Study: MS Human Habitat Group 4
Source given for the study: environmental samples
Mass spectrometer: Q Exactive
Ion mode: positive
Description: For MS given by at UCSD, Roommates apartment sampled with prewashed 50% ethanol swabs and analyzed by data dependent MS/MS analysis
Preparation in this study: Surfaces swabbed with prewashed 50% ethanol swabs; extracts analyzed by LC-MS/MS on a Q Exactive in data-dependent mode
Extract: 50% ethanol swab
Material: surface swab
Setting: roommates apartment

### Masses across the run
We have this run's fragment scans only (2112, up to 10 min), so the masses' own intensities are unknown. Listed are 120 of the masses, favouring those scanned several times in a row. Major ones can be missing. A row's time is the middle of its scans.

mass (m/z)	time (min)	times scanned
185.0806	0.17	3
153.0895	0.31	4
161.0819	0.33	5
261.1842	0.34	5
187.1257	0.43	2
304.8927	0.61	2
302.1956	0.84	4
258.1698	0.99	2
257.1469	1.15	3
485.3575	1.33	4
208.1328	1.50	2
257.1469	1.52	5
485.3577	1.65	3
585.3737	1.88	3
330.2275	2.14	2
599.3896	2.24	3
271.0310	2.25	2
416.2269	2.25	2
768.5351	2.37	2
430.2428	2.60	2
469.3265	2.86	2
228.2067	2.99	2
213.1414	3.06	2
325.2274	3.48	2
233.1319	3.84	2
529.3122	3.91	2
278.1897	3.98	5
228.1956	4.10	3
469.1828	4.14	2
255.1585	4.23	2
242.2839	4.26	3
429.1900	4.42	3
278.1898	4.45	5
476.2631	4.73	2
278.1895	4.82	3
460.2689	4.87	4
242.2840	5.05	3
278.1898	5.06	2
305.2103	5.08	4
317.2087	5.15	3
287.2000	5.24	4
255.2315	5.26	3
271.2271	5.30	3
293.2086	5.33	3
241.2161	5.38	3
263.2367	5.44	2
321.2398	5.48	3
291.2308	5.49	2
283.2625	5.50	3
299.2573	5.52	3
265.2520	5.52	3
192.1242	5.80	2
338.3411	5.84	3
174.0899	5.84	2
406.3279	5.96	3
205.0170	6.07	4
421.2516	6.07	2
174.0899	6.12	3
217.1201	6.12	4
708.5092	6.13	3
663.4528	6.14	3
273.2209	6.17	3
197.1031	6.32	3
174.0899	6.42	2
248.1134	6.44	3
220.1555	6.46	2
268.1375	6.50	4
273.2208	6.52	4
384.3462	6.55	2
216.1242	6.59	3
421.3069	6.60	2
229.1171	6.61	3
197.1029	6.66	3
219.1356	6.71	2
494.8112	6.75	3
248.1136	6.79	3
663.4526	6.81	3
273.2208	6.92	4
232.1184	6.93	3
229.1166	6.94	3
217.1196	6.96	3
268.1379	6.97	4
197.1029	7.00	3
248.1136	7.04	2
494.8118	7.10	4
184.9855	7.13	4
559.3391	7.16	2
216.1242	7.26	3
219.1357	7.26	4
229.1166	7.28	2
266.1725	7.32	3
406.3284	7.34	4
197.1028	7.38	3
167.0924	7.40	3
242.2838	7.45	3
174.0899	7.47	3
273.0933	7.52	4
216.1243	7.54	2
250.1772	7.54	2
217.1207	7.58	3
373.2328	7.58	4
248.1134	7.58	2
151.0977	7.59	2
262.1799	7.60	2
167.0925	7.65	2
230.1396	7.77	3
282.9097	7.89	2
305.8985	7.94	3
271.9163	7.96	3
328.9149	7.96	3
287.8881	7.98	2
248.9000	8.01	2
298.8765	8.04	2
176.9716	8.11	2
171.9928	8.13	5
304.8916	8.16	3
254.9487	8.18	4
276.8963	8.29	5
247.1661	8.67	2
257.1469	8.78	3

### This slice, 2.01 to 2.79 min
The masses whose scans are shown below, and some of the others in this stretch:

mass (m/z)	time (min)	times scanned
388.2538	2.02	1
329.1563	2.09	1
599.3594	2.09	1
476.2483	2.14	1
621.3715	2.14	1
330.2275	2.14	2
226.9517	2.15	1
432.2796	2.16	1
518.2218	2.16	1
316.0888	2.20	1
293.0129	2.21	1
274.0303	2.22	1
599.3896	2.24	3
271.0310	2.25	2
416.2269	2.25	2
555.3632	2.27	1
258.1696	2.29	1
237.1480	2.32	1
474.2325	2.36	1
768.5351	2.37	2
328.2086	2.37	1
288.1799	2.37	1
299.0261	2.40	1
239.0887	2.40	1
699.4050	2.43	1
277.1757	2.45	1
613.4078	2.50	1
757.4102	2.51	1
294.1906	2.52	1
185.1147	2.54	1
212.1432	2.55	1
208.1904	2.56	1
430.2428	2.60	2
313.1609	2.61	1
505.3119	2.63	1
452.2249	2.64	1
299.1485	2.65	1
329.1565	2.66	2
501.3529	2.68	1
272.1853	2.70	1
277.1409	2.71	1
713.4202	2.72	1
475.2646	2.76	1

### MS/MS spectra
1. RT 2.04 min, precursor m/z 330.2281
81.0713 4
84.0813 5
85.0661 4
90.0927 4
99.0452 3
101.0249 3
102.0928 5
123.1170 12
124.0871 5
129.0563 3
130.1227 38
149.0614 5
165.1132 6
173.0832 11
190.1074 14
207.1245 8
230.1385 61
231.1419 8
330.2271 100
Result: Ion C17H32NO5+, likely [M+H]+ of C17H31NO5; structure open. Estimated probability 0.80.
Possible structures for C17H31NO5 [M+H]+ (probability): CCOC(=O)CCC(=O)OCCN1C(C)(C)CC(O)CC1(C)C (in silico): 15%; CCOC(=O)CCC(=O)OC(C)N1C(C)(C)CC(O)CC1(C)C: 9%; not listed: 76%
Peak assignments: 330.2271 C17H32NO5+ precursor; 230.1385 C11H20NO4+; 190.1074 C8H16NO4+; 173.0832 C11H11NO+•; 165.1132 C7H17O4+; 130.1227 C7H16NO+; 123.1170 C9H15+; 99.0452 C5H7O2+; 84.0813 C5H10N+

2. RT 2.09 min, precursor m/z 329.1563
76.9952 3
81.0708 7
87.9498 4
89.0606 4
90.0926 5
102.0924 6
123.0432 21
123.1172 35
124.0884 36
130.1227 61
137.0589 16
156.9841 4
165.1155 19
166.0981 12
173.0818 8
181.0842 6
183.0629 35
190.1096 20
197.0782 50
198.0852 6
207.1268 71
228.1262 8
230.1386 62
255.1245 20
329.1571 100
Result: Low-mass fragments fit 123.1172 C9H15+, 102.0924 C5H12NO+, 89.0606 C4H9O2+, 81.0708 C6H9+.

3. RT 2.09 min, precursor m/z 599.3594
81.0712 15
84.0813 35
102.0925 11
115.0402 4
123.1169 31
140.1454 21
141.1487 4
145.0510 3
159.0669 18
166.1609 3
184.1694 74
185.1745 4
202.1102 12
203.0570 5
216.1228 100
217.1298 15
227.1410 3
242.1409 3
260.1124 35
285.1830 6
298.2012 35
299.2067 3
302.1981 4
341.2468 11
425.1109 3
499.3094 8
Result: Low-mass fragments fit 159.0669 C8H7N4+, 123.1169 C9H15+, 84.0813 C5H10N+.

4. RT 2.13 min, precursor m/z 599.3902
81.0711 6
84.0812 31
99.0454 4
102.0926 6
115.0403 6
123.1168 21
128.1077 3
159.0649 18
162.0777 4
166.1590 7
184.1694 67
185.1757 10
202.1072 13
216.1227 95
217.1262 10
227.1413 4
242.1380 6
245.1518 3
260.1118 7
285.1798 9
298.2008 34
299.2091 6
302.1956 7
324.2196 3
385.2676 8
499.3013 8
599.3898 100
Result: Best ion formula, uncertain: C31H55N2O9+. Estimated probability 0.67.
Peak assignments: 599.3898 C31H55N2O9+ precursor; 499.3013 C25H43N2O8+; 302.1956 C15H28NO5+; 298.2008 C16H28NO4+; 242.1380 C12H20NO4+; 216.1227 C10H18NO4+; 202.1072 C9H16NO4+; 184.1694 C11H22NO+; 166.1590 C11H20N+; 159.0649 C7H11O4+; 123.1168 C9H15+; 115.0403 C5H7O3+; 102.0926 C5H12NO+; 84.0812 C5H10N+; 81.0711 C6H9+

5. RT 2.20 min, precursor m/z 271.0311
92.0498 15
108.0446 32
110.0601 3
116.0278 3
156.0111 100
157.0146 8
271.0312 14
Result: Neutral formula C9H10N4O2S2 ([M+H]+); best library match sulfamethizole, SMILES Cc1nnc(NS(=O)(=O)c2ccc(N)cc2)s1.
Peak assignments: 271.0312 C9H11N4O2S2+ precursor; 156.0111 C6H6NO2S+ (*S(=O)(=O)c1ccc(N)cc1); 116.0278 C3H6N3S+; 108.0446 C6H6NO+; 92.0498 C6H6N+ (*c1ccc(N)cc1)

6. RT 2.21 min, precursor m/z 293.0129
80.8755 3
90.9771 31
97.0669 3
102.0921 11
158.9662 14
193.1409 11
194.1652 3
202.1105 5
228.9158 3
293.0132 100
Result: Comes out with scan 5, and together they fit one molecule, C9H10N4O2S2, as [M+H]+ there and [M+Na]+ here. That would make the ion C9H10N4NaO2S2+.

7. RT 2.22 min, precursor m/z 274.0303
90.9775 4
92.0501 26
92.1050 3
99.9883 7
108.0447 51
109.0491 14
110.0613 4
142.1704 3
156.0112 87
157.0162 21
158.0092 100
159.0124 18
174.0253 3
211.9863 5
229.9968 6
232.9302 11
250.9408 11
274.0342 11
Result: Low-mass fragments fit 108.0447 C6H6NO+, 92.0501 C6H6N+.

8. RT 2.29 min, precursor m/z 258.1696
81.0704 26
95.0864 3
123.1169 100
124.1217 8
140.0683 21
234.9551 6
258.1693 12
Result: Best ion formula, uncertain: C13H24NO4+. This ion alone may not settle the call. Estimated probability 0.76.
Peak assignments: 258.1693 C13H24NO4+ precursor; 123.1169 C9H15+; 81.0704 C6H9+

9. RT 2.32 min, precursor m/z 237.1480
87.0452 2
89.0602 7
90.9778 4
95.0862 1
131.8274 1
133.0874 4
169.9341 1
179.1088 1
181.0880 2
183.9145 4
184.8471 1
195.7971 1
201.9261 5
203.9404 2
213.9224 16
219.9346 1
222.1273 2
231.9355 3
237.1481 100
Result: Low-mass fragments fit 95.0862 C7H11+, 89.0602 C4H9O2+.

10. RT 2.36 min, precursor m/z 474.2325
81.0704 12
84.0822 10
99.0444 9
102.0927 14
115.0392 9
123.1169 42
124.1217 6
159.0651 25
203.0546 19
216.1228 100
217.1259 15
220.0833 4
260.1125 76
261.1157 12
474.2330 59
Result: Best ion formula, uncertain: C22H36NO10+. Estimated probability 0.70.
Peak assignments: 474.2330 C22H36NO10+ precursor; 260.1125 C11H18NO6+; 216.1228 C10H18NO4+; 203.0546 C8H11O6+; 159.0651 C7H11O4+; 123.1169 C9H15+; 115.0392 C5H7O3+; 99.0444 C5H7O2+; 81.0704 C6H9+

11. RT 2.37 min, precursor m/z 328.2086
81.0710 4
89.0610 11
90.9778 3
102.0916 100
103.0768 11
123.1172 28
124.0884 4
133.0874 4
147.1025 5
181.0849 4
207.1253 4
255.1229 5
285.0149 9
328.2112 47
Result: Low-mass fragments fit 123.1172 C9H15+, 102.0916 C5H12NO+.

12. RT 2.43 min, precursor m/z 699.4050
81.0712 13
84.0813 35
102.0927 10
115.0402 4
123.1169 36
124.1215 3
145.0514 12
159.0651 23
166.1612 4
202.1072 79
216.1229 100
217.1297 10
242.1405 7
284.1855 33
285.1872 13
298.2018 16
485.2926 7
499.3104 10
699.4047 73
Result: Low-mass fragments fit 123.1169 C9H15+, 84.0813 C5H10N+.

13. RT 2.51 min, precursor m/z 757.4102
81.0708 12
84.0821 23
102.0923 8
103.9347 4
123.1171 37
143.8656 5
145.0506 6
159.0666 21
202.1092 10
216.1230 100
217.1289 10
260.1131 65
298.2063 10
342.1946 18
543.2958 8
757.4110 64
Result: Low-mass fragments fit 123.1171 C9H15+, 102.0923 C5H12NO+, 81.0708 C6H9+.

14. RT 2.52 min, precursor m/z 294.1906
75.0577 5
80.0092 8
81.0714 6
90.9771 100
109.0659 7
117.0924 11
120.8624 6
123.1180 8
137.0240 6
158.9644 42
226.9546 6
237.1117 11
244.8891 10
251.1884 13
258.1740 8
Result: Likely inorganic or metal-containing ion. Estimated probability 0.80.

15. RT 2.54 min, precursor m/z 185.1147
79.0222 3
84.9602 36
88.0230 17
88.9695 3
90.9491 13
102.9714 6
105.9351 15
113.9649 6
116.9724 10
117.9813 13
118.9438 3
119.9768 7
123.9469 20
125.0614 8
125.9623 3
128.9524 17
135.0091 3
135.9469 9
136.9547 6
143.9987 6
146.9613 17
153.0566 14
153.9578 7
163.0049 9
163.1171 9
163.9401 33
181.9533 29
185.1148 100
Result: No confident match or formula.

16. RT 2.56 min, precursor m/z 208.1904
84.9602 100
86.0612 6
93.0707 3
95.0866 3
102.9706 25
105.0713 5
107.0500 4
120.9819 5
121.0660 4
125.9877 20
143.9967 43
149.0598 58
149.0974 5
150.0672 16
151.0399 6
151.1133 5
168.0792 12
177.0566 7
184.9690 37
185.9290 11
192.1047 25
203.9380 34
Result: Best ion formula, uncertain: C10H26NO3+. The call may need more than this one scan. Some main peaks are unassigned, so the spectrum may be mixed.

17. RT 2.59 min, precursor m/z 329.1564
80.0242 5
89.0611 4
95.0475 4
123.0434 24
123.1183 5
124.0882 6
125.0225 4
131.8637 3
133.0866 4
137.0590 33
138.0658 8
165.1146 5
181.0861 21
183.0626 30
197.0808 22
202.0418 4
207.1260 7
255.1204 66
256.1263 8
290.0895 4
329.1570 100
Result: Low-mass fragments fit 138.0658 C6H8N3O+, 133.0866 C6H13O3+, 80.0242 C3H2N3+.

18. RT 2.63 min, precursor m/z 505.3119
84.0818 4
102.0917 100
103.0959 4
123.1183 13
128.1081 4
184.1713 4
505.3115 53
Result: Ranked ion formulas (unconfirmed): C24H45N2O9+, score 0.25. Low-mass fragments fit 102.0917 C5H12NO+.

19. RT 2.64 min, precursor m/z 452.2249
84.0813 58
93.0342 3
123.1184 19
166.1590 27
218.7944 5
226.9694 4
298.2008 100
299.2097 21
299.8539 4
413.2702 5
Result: Tentatively COC(=O)CCC(=O)OCCN1C(C)(C)CC(OC(=O)CCC(=O)OC)CC1(C)C (C21H35NO8, [M+Na]+). Estimated probability 0.52.
Possible structures for C21H35NO8 [M+Na]+ (probability): COC(=O)CCC(=O)OCCN1C(C)(C)CC(OC(=O)CCC(=O)OC)CC1(C)C: 52%; not listed: 48%
Peak assignments: 166.1590 C11H20N+; 84.0813 C5H10N+

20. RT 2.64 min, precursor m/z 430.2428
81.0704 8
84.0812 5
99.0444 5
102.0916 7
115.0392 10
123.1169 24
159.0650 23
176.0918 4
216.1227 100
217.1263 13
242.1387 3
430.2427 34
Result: Comes out with scan 19, and together they fit one molecule, C21H35NO8, as [M+Na]+ there and [M+H]+ here. Likely COC(=O)CCC(=O)OCCN1C(C)(C)CC(OC(=O)CCC(=O)OC)CC1(C)C (C21H35NO8, [M+H]+). Estimated probability 0.78. Class: Carboxylic acids and derivatives.
Possible structures for C21H35NO8 [M+H]+ (probability): COC(=O)CCC(=O)OCCN1C(C)(C)CC(OC(=O)CCC(=O)OC)CC1(C)C: 78%; not listed: 22%
Peak assignments: 430.2427 C21H36NO8+ precursor; 216.1227 C10H18NO4+; 159.0650 C7H11O4+ (*CCOC(=O)CCC(=O)OC); 123.1169 C9H15+; 115.0392 C5H7O3+ (*C(=O)CCC(=O)OC); 102.0916 C5H12NO+; 99.0444 C5H7O2+; 84.0812 C5H10N+ tetrahydropyridinium (piperidine type); 81.0704 C6H9+

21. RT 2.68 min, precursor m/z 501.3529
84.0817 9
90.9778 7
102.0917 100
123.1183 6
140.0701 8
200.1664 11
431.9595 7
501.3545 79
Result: Ranked ion formulas (unconfirmed): C26H49N2O7+, score 0.14. Low-mass fragments fit 102.0917 C5H12NO+, 84.0817 C5H10N+.

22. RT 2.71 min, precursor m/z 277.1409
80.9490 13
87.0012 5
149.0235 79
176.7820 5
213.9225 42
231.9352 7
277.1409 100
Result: Composition C14H22NaO4+; not identified further. This ion alone may not settle the call.

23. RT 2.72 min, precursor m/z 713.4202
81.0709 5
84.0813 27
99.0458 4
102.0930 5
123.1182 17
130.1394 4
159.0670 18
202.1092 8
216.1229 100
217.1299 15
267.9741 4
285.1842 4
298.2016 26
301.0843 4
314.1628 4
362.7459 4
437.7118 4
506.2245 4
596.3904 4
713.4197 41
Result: Best ion formula, uncertain: C36H61N2O12+. Estimated probability 0.67.
Peak assignments: 713.4197 C36H61N2O12+ precursor; 298.2016 C16H28NO4+; 285.1842 C19H25O2+; 216.1229 C10H18NO4+; 84.0813 C5H10N+; 81.0709 C6H9+

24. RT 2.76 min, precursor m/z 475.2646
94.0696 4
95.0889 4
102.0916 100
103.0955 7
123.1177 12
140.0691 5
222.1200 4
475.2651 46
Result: Low-mass fragments fit 123.1177 C9H15+, 102.0916 C5H12NO+.

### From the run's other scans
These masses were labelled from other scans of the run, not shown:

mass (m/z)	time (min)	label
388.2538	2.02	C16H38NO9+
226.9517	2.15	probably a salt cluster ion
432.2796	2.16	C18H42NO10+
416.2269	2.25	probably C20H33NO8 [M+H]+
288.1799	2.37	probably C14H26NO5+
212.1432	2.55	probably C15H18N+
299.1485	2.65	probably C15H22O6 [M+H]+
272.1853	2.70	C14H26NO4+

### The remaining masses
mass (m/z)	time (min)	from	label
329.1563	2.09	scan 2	no label
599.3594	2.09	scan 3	no label
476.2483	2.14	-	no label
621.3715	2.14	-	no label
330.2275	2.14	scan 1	probably C17H31NO5 [M+H]+
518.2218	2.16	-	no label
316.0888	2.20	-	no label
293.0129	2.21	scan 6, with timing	probably [M+Na]+ of the molecule that gives 271.0310 (putatively sulfamethizole), often an added standard
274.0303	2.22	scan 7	no label
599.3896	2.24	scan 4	tentatively C31H55N2O9+
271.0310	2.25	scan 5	putatively sulfamethizole, C9H10N4O2S2 [M+H]+, often an added standard
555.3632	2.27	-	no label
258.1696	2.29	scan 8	tentatively C13H24NO4+
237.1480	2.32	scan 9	no label
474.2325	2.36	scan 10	tentatively C22H36NO10+
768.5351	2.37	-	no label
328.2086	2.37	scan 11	no label
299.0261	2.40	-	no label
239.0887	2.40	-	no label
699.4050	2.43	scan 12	no label
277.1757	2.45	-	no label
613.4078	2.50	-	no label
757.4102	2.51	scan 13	no label
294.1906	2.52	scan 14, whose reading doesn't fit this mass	no label
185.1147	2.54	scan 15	no label
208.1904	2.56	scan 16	tentatively C10H26NO3+ (the spectrum may be mixed)
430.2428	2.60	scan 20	likely COC(=O)CCC(=O)OCCN1C(C)(C)CC(OC(=O)CCC(=O)OC)CC1(C)C, C21H35NO8 [M+H]+, usually a lab contaminant
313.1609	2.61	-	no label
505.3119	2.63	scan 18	no label
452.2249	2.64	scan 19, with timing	probably [M+Na]+ of the molecule that gives 430.2428 (C21H35NO8), usually a lab contaminant
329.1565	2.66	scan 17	no label
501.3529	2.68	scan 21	no label
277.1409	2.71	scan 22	probably C14H22NaO4+
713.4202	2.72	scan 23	tentatively C36H61N2O12+
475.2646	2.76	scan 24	no label

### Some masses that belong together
- At 2.25 min, 2 masses probably come from one molecule, putatively sulfamethizole (C9H10N4O2S2), often an added standard: 271.0310 [M+H]+ and 293.0129 [M+Na]+.
- At 2.60 min, 2 masses probably come from one molecule, likely COC(=O)CCC(=O)OCCN1C(C)(C)CC(OC(=O)CCC(=O)OC)CC1(C)C (C21H35NO8), usually a lab contaminant: 430.2428 [M+H]+ and 452.2249 [M+Na]+.